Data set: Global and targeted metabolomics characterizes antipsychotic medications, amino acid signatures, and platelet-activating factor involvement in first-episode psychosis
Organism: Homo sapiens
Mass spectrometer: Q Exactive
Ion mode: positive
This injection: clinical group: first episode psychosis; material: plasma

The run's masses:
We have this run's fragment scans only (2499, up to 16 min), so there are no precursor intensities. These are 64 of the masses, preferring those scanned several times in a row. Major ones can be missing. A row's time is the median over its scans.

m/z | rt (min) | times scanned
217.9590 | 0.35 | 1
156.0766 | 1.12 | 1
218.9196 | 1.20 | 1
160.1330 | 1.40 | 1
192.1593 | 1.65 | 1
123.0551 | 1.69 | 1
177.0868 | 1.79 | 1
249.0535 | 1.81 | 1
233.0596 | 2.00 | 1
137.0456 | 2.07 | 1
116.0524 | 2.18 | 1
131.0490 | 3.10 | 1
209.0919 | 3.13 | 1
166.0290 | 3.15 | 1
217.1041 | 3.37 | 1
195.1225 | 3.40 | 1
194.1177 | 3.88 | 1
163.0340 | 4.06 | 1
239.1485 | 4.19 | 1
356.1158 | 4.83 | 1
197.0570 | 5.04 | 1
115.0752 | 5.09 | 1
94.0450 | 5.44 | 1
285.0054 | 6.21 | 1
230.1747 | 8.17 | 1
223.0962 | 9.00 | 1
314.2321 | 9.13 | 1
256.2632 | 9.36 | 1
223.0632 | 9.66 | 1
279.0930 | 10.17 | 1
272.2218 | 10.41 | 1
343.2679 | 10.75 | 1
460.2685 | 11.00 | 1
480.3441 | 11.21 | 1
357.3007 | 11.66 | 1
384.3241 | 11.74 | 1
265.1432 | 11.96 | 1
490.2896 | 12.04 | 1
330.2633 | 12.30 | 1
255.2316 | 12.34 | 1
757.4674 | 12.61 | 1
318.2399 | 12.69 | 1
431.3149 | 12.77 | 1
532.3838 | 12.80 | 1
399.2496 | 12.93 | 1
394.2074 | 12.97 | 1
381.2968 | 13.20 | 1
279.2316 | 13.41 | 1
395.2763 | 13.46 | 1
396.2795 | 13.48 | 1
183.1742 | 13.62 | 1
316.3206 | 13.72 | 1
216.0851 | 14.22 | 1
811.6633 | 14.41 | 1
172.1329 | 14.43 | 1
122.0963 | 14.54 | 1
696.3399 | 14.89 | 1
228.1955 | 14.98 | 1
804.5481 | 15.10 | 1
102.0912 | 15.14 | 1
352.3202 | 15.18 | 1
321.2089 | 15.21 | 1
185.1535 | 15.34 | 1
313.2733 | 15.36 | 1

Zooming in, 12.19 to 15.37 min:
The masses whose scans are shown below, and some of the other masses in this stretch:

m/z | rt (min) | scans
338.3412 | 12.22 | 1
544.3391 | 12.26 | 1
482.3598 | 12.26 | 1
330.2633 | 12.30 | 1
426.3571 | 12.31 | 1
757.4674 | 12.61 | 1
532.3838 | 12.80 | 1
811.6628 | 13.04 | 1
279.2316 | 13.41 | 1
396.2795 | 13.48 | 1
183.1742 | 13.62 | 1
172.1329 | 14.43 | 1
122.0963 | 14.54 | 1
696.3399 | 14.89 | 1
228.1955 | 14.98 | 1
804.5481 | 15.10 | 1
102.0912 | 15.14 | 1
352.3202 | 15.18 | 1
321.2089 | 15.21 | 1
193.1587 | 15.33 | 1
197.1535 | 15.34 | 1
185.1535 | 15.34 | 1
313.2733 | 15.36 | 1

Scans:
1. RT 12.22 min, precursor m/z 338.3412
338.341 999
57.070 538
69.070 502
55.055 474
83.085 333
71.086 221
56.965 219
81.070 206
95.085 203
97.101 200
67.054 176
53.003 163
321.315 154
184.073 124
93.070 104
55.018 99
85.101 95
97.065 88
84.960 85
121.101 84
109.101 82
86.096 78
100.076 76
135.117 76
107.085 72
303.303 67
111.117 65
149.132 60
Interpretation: C22H43NO, [M+H]+: FA 22:1 amide or an isomer (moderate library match).
Peak assignments:
  338.341: C22H44NO+ precursor
  149.132: C11H17+
  135.117: C10H15+
  121.101: C9H13+
  111.117: C8H15+
  109.101: C8H13+
  107.085: C8H11+
  100.076: C5H10NO+
  97.101: C7H13+
  97.065: C6H9O+
  95.085: C7H11+
  93.070: C7H9+
  85.101: C6H13+
  83.085: C6H11+
  81.070: C6H9+
  71.086: C5H11+
  69.070: C5H9+
  67.054: C5H7+
  57.070: C4H9+
  55.055: C4H7+

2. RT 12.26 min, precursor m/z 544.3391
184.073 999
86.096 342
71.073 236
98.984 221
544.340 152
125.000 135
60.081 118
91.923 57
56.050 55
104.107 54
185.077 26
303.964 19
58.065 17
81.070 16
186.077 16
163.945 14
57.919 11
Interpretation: Lipid: LPC 20:4 (C28H50NO7P, [M+H]+).
Peak assignments:
  544.340: C28H51NO7P+ precursor
  184.073: C5H15NO4P+
  125.000: C2H6O4P+
  104.107: C5H14NO+
  98.984: H4O4P+
  86.096: C5H12N+
  60.081: C3H10N+
  56.050: C3H6N+

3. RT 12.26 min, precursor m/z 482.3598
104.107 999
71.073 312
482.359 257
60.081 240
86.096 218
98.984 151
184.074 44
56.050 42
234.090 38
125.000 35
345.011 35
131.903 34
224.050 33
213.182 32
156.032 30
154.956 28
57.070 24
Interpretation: Lipid LPC O-16:0 (C24H52NO6P, [M+H]+), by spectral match.
Peak assignments:
  482.359: C24H53NO6P+ precursor
  184.074: C5H15NO4P+
  125.000: C2H6O4P+
  104.107: C5H14NO+
  98.984: H4O4P+
  86.096: C5H12N+
  60.081: C3H10N+
  57.070: C4H9+
  56.050: C3H6N+

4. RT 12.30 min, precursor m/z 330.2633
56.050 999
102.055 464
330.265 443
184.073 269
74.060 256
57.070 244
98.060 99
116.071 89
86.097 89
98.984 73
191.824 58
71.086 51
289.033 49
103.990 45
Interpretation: Composition C18H36NO4+; not identified further. Likely class: Carboxylic acids and derivatives.
Peak assignments:
  330.265: C18H36NO4+ precursor
  116.071: C5H10NO2+
  102.055: C4H8NO2+
  98.060: C5H8NO+
  86.097: C5H12N+
  74.060: C3H8NO+
  71.086: C5H11+
  57.070: C4H9+
  56.050: C3H6N+
Chance of each structure for C18H35NO4 [M+H]+:
  CCCCCCCCCCCCNC(C(=O)O)C(C)OC(C)=O: 0.07
  3-[2-carboxyethyl(dodecyl)amino]propanoic acid, CCCCCCCCCCCCN(CCC(=O)O)CCC(=O)O: 0.04
  not listed: 0.89

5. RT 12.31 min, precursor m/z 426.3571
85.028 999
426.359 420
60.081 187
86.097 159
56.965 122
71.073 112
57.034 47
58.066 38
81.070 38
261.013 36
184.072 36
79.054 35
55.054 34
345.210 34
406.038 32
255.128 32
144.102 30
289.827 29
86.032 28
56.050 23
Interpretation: [M+H]+ of C25H47NO4. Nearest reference: CAR 18:1; the fit is partial. Belongs to acylcarnitine.
Peak assignments:
  426.359: C25H48NO4+ precursor
  144.102: C7H14NO2+
  85.028: C4H5O2+
  81.070: C6H9+
  60.081: C3H10N+
  57.034: C3H5O+
  55.054: C4H7+

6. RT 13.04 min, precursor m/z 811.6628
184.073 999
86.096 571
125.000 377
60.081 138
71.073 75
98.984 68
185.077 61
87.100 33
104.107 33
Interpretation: Probably SM 42:3;O2, C47H91N2O6P, as [M+H]+.
Peak assignments:
  184.073: C5H15NO4P+
  125.000: C2H6O4P+
  98.984: H4O4P+
  86.096: C5H12N+
  60.081: C3H10N+

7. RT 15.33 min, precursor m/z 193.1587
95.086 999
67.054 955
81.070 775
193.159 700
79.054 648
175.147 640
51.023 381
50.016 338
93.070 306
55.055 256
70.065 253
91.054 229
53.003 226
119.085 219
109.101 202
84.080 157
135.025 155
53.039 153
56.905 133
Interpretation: Level 4: C13H21O+.
Peak assignments:
  193.159: C13H21O+ precursor
  175.147: C13H19+
  119.085: C9H11+
  109.101: C8H13+
  95.086: C7H11+
  93.070: C7H9+
  91.054: C7H7+
  81.070: C6H9+
  79.054: C6H7+
  67.054: C5H7+
  55.055: C4H7+
  53.039: C4H5+
  53.003: C3HO+
  51.023: C4H3+
  50.016: C4H2+•

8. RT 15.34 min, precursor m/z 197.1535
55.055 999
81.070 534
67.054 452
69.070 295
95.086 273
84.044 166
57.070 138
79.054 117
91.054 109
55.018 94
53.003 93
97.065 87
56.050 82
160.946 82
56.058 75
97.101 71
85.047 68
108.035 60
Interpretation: Composition C12H21O2+; not identified further.
Peak assignments:
  97.101: C7H13+
  97.065: C6H9O+
  95.086: C7H11+
  91.054: C7H7+
  81.070: C6H9+
  79.054: C6H7+
  69.070: C5H9+
  67.054: C5H7+
  57.070: C4H9+
  55.055: C4H7+
  55.018: C3H3O+
  53.003: C3HO+

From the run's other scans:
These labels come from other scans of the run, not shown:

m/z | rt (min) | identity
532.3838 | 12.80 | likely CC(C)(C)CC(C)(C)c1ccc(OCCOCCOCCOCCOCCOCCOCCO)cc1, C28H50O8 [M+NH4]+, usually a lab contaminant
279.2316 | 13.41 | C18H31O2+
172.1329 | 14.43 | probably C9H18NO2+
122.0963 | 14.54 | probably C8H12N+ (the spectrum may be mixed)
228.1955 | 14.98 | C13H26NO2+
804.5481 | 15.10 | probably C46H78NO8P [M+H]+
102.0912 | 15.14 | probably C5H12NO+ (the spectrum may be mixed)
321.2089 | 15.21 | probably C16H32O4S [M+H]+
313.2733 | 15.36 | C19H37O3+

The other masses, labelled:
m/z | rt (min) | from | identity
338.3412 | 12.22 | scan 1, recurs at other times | tentatively FA 22:1 amide or an isomer, C22H43NO [M+H]+, usually a lab contaminant (perhaps background, or a peak's tail)
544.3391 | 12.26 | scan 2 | LPC 20:4, C28H50NO7P [M+H]+
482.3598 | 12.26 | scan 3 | putatively LPC O-16:0, C24H52NO6P [M+H]+
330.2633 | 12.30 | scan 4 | C18H36NO4+
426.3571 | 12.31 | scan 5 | tentatively CAR 18:1 or an isomer, C25H47NO4 [M+H]+
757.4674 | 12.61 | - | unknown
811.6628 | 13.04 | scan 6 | likely SM 42:3;O2, C47H91N2O6P [M+H]+
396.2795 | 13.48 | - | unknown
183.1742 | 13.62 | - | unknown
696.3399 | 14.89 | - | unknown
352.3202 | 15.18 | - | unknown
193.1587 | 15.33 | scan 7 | C13H21O+
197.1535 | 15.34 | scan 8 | C12H21O2+
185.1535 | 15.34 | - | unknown